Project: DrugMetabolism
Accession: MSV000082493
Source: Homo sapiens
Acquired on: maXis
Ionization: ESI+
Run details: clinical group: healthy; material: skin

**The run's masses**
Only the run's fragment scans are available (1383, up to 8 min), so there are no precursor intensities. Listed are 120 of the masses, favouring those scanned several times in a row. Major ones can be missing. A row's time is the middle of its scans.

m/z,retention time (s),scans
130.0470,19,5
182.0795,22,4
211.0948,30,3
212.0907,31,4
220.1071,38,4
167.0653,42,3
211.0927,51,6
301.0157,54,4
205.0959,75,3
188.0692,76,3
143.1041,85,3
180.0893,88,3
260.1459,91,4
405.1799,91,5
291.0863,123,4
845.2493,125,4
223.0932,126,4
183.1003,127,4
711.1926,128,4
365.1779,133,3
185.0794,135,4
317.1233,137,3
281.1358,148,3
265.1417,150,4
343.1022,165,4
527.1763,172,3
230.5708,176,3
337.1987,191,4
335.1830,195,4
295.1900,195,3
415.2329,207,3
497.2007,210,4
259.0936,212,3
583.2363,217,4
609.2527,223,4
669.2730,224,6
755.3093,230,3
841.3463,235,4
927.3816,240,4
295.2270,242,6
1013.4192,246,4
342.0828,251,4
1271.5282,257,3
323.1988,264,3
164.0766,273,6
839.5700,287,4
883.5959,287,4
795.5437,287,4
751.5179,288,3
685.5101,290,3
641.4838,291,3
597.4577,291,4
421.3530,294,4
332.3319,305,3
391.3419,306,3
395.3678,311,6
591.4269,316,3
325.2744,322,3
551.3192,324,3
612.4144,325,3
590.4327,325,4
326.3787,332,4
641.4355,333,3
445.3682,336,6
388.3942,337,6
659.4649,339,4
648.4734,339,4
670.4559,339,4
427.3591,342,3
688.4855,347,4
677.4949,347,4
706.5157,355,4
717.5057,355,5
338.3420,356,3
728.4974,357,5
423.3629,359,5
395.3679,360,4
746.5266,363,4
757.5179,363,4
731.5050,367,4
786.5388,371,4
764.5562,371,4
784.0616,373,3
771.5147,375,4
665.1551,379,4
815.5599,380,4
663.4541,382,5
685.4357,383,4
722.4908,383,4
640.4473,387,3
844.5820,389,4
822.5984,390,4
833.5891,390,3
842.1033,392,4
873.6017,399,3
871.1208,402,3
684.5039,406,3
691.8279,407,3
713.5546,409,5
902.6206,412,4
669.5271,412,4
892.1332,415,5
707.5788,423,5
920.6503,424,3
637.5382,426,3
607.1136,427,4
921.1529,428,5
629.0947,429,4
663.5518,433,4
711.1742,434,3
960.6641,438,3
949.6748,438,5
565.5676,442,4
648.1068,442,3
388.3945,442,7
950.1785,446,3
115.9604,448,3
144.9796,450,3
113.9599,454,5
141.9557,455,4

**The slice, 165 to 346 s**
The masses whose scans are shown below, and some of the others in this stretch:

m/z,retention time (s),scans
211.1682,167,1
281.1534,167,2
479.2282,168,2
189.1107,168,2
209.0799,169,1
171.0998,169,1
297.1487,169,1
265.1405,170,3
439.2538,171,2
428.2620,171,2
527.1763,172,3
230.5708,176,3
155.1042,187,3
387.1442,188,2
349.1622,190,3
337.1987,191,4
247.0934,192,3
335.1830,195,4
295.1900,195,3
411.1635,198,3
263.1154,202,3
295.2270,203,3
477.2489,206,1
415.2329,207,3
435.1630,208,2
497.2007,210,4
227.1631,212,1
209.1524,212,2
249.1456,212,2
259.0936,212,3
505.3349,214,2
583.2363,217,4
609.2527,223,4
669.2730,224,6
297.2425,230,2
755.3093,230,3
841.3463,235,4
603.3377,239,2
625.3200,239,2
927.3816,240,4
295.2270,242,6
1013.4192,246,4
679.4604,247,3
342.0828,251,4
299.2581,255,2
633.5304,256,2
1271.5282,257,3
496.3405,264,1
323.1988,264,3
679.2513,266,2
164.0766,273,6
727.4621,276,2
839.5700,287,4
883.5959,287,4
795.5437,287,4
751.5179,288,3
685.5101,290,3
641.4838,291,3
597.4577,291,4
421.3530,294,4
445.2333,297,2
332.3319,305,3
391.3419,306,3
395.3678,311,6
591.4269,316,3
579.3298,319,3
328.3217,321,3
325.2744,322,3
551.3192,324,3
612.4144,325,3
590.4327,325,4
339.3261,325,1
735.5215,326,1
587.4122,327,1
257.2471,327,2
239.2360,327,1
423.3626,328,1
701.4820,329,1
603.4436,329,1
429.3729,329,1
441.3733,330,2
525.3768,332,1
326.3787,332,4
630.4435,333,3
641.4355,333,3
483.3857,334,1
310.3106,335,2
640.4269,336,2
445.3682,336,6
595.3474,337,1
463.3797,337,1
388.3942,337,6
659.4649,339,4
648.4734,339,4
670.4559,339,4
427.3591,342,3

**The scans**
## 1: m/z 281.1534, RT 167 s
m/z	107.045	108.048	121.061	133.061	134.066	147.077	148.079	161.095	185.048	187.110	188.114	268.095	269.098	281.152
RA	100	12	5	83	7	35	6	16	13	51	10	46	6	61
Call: Best ion formula, uncertain: C19H21O2+. Another ion of the same compound would help confirm this. Much of the strong signal is not assigned to this ion.

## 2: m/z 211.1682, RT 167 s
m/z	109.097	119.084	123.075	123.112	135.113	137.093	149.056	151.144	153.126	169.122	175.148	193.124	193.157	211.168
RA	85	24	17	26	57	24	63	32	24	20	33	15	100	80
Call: Ion C13H23O2+, likely [M+H]+ of C13H22O2; structure open. Much of the strong signal is not assigned to this ion.

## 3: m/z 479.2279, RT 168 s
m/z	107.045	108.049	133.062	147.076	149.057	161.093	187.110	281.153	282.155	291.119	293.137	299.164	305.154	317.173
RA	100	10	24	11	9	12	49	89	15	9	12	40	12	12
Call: Ion C25H35O9+, likely [M+H]+ of C25H34O9; structure open. This scan alone may not settle the call.
Annotated peaks: 317.173: C19H25O4+ (loss of C6H10O5) | 299.164: C19H23O3+ (loss of C6H12O6) | 293.137: C16H21O5+ (loss of C9H14O4) | 291.119: C16H19O5+ (loss of C9H16O4) | 281.153: C19H21O2+ (loss of C6H14O7) | 187.110: C13H15O+ | 149.057: C9H9O2+
Structure candidates for C25H34O9 [M+H]+, most likely first: OCC1OC(OC(CCc2ccc(O)cc2)CC(O)CCc2ccc(O)cc2)C(O)C(O)C1O (0.20) | something else (0.80)

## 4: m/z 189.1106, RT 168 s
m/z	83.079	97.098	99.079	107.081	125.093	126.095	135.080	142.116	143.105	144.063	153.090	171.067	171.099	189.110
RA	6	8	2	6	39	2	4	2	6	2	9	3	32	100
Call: Composition C9H17O4+; not identified further. This scan alone may not settle the call.

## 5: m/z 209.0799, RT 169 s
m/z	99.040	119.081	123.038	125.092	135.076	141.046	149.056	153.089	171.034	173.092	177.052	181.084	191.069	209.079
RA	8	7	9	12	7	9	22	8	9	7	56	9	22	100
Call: Best ion formula, uncertain: C11H13O4+.

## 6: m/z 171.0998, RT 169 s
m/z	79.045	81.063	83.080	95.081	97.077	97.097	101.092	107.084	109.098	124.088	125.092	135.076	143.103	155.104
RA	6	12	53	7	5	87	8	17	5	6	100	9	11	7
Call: Composition C9H15O3+; not identified further. This scan alone may not settle the call. Much of the strong signal is not assigned to this ion.

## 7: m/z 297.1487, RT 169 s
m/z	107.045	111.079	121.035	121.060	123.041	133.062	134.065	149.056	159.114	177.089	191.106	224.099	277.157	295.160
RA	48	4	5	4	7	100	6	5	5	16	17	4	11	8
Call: Best ion formula, uncertain: C19H21O3+. This scan alone may not settle the call. Much of the strong signal is not assigned to this ion.

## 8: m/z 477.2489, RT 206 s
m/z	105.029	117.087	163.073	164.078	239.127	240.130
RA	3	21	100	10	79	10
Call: Composition C26H37O8+; not identified further. Class: Benzene and substituted derivatives.
Annotated peaks: 239.127: C13H19O4+ | 163.073: C10H11O2+

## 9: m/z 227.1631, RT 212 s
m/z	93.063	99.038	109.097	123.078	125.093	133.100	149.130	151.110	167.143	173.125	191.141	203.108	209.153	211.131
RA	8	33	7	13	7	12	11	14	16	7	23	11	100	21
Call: Composition C13H23O3+; not identified further.
Annotated peaks: 211.131: C12H19O3+ (loss of CH4) | 209.153: C13H21O2+ (loss of H2O) | 191.141: C13H19O+ (loss of 2 H2O) | 167.143: C11H19O+ (loss of C2H4O2) | 151.110: C10H15O+ (loss of C3H8O2) | 149.130: C11H17+ (loss of C2H6O3) | 133.100: C10H13+

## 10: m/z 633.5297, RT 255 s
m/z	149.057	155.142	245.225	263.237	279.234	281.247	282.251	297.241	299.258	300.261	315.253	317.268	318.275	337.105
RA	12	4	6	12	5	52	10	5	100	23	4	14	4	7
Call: Composition C36H73O8+; not identified further.
Annotated peaks: 317.268: C18H37O4+ | 299.258: C18H35O3+ | 297.241: C18H33O3+ | 281.247: C18H33O2+ | 279.234: C18H31O2+ | 263.237: C18H31O+ | 245.225: C18H29+

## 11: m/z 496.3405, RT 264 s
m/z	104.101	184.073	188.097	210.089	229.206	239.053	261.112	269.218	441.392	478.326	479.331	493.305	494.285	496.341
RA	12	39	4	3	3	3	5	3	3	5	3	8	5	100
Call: Composition C24H51NO7P+; not identified further.
Annotated peaks: 496.341: C24H51NO7P+ precursor | 478.326: C24H49NO6P+ (loss of H2O) | 184.073: C5H15NO4P+

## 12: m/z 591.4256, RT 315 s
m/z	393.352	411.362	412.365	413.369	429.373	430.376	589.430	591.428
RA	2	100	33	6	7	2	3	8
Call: Ion C35H59O7+, likely [M+H]+ of C35H58O7; structure open.
Annotated peaks: 591.428: C35H59O7+ precursor | 429.373: C29H49O2+ (loss of C6H10O5) | 411.362: C29H47O+ (loss of C6H12O6)
Structure candidates for C35H58O7 [M+H]+, most likely first: CCC(CCC(C)C1CCC2C3C(=O)C=C4CC(OC5OC(CO)C(O)C(O)C5O)CCC4(C)C3CCC12C)C(C)C (0.47) | something else (0.53)

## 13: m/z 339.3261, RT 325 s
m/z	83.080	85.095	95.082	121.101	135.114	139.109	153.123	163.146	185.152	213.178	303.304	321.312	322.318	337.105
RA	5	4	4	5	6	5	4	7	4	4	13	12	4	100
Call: Best ion formula, uncertain: C22H43O2+. Much of the strong signal is not assigned to this ion.

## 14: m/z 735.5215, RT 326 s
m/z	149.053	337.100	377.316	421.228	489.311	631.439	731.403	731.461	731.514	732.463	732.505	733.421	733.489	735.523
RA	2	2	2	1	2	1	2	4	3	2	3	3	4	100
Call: Best ion formula, uncertain: C37H76NaO12+. Another ion of the same compound would help confirm this.

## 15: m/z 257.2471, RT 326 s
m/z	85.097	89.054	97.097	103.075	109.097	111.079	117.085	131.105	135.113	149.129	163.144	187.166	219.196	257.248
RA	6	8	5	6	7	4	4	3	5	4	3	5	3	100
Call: Best ion formula, uncertain: C16H33O2+.

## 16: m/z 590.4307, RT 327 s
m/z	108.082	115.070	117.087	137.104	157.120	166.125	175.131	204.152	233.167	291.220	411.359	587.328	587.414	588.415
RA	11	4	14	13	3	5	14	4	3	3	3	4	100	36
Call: Candidate ion formulas, none certain: C30H60N3O8+, score 0.10. By mass alone: 108.082 C7H10N+.

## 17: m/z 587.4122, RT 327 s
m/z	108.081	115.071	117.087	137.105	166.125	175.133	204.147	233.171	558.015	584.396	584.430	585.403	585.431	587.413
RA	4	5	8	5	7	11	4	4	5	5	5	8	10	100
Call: Best ion formula, uncertain: C30H60NaO9+. This scan alone may not settle the call.

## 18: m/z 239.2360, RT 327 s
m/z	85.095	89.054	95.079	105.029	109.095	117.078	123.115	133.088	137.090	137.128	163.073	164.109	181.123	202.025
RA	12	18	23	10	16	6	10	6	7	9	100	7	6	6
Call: Best ion formula, uncertain: C16H31O+. Another ion of the same compound would help confirm this. Much of the strong signal is not assigned to this ion.

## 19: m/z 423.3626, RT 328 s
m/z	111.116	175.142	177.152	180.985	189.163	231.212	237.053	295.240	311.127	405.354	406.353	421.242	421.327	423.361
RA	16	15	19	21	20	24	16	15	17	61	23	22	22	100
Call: Best ion formula, uncertain: C30H47O+.

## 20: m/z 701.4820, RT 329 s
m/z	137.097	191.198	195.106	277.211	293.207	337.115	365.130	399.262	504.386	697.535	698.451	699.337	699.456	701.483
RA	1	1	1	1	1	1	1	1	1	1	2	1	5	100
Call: Best ion formula, uncertain: C36H70NaO11+. This scan alone may not settle the call.

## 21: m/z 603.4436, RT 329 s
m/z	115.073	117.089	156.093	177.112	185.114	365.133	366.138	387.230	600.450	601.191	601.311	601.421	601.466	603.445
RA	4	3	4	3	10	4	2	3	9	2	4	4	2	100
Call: Composition C31H64NaO9+; not identified further. Another ion of the same compound would help confirm this.

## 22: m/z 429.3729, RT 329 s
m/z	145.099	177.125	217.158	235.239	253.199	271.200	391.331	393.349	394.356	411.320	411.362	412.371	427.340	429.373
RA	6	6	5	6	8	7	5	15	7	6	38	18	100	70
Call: Best ion formula, uncertain: C29H49O2+.

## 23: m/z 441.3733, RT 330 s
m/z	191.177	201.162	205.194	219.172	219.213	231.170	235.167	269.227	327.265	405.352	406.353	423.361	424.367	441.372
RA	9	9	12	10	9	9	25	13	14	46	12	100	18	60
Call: Composition C30H49O2+; not identified further.
Annotated peaks: 441.372: C30H49O2+ precursor | 423.361: C30H47O+ (loss of H2O) | 405.352: C30H45+ (loss of 2 H2O) | 327.265: C23H35O+ (loss of C7H14O) | 269.227: C20H29+ (loss of C10H20O2) | 235.167: C15H23O2+ | 219.172: C15H23O+ | 205.194: C15H25+ | 201.162: C15H21+ | 191.177: C14H23+

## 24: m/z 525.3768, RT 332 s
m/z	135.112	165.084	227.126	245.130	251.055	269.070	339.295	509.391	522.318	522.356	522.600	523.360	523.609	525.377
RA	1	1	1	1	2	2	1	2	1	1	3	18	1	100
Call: Best ion formula, uncertain: C28H54NaO7+. This scan alone may not settle the call.

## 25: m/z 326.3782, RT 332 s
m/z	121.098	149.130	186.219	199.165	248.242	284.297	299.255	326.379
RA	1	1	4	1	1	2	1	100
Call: Best ion formula, uncertain: C22H48N+.

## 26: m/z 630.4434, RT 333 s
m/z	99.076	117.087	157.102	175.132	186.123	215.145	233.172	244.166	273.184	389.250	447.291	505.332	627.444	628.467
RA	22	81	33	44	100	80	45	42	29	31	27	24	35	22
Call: Best ion formula, uncertain: C36H60N3O6+. The call may need more than this one scan.

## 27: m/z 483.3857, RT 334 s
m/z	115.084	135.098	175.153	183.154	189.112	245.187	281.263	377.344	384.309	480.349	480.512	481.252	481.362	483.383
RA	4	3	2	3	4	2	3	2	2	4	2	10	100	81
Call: Best ion formula, uncertain: C30H52NaO3+. This scan alone may not settle the call.

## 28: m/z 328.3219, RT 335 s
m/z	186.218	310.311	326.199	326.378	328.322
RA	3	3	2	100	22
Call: Best ion formula, uncertain: C20H42NO2+. Much of the strong signal is not assigned to this ion.

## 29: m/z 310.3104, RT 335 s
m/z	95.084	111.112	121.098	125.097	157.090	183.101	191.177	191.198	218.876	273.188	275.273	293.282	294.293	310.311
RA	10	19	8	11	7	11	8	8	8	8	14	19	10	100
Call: Best ion formula, uncertain: C20H40NO+.

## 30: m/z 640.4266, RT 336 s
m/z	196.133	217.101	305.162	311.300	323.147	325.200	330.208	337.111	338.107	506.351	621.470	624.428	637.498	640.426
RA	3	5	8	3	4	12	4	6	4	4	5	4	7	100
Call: Unknown.

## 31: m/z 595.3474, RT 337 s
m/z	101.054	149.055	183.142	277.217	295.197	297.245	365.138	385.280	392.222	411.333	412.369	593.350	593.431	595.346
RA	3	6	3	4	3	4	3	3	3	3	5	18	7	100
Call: Best ion formula, uncertain: C30H52NaO10+. Another ion of the same compound would help confirm this.

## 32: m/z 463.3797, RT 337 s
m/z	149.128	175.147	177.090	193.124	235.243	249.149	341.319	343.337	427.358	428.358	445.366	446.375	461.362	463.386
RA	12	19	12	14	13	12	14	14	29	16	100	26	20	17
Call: Best ion formula, uncertain: C29H51O4+.
Annotated peaks: 445.366: C29H49O3+ (loss of H2O) | 427.358: C29H47O2+ (loss of 2 H2O) | 343.337: C25H43+ (loss of C4H8O4) | 341.319: C25H41+ (loss of C4H10O4) | 249.149: C15H21O3+ | 235.243: C17H31+ | 177.090: C11H13O2+ | 175.147: C13H19+

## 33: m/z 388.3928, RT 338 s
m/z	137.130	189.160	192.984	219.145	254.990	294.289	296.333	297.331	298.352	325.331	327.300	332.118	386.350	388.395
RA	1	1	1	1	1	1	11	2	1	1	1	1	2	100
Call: Tentatively N-Benzyldimethylstearyl ammonium, CCCCCCCCCCCCCCCCCC[N+](C)(C)Cc1ccccc1 or a related isomer (C27H50N, [M]+). Class: Benzene and substituted derivatives.
Annotated peaks: 388.395: C27H50N+ precursor | 296.333: C20H42N+ (loss of C7H8)

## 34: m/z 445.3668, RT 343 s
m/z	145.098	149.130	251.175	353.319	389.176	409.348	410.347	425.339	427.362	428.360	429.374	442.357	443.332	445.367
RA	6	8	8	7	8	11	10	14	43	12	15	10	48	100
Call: Best ion formula, uncertain: C29H49O3+.

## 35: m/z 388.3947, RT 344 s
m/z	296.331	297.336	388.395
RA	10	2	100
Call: Likely N-Benzyldimethylstearyl ammonium, CCCCCCCCCCCCCCCCCC[N+](C)(C)Cc1ccccc1 or a close isomer (C27H50N, [M]+). Class: Benzene and substituted derivatives.
Annotated peaks: 388.395: C27H50N+ precursor | 296.331: C20H42N+ (loss of C7H8)

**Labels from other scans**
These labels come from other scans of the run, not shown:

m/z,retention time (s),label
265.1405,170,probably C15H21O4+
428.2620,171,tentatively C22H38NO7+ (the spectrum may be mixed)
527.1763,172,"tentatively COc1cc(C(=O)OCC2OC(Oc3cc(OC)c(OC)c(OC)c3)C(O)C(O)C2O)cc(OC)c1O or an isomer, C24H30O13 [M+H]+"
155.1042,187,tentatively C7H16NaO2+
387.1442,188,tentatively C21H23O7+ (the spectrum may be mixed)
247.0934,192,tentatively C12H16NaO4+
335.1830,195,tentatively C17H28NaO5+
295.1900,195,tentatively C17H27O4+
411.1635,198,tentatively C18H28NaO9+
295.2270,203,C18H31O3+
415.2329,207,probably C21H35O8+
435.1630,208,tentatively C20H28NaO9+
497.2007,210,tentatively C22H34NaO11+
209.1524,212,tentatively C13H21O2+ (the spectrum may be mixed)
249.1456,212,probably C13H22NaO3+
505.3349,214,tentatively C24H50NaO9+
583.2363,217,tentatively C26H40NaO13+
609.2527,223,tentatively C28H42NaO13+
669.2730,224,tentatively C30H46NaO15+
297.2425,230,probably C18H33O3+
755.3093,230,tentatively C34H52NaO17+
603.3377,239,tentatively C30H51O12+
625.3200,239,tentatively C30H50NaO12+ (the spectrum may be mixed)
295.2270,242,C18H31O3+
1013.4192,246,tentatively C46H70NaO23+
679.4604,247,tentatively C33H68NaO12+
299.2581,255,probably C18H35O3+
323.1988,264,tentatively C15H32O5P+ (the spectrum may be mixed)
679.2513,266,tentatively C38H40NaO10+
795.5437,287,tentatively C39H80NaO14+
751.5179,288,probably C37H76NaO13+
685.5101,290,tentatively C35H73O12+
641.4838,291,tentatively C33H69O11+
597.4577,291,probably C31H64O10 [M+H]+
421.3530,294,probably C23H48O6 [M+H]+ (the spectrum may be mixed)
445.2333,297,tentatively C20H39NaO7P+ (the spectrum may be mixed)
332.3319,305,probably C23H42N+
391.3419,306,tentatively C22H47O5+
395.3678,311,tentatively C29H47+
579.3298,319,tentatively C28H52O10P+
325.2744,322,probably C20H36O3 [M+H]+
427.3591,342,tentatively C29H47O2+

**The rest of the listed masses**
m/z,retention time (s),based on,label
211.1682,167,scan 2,probably C13H22O2 [M+H]+ (the spectrum may be mixed)
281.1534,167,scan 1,tentatively C19H21O2+ (the spectrum may be mixed)
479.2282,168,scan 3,probably C25H34O9 [M+H]+
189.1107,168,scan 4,probably C9H17O4+
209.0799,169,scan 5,tentatively C11H13O4+
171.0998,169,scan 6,probably C9H15O3+ (the spectrum may be mixed)
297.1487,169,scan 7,tentatively C19H21O3+ (the spectrum may be mixed)
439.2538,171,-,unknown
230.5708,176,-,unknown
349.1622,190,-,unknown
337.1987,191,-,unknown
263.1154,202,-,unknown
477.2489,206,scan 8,C26H37O8+
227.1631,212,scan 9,C13H23O3+
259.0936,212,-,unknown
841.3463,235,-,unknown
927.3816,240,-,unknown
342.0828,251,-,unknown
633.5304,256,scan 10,C36H73O8+
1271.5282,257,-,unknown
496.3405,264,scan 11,C24H51NO7P+
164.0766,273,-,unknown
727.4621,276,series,"likely an ethoxylated polymer, one of a series 44.026 Da apart in neutral mass"
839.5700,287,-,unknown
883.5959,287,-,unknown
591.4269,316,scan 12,probably C35H58O7 [M+H]+
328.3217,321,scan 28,tentatively C20H42NO2+ (the spectrum may be mixed)
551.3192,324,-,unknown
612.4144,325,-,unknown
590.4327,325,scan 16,unknown
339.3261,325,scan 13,tentatively C22H43O2+ (the spectrum may be mixed)
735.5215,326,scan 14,tentatively C37H76NaO12+
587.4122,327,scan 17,tentatively C30H60NaO9+
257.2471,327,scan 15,tentatively C16H33O2+
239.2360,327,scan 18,tentatively C16H31O+ (the spectrum may be mixed)
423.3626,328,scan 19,tentatively C30H47O+
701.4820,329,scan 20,tentatively C36H70NaO11+
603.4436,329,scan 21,probably C31H64NaO9+
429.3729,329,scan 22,tentatively C29H49O2+
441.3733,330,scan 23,C30H49O2+
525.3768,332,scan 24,tentatively C28H54NaO7+
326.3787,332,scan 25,tentatively C22H48N+
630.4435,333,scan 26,tentatively C36H60N3O6+
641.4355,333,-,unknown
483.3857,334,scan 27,tentatively C30H52NaO3+
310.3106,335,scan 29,tentatively C20H40NO+
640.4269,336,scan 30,unknown
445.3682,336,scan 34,tentatively C29H49O3+
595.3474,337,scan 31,tentatively C30H52NaO10+
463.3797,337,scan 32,tentatively C29H51O4+
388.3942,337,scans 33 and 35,"likely N-Benzyldimethylstearyl ammonium or an isomer, C27H50N [M]+, usually a lab contaminant"
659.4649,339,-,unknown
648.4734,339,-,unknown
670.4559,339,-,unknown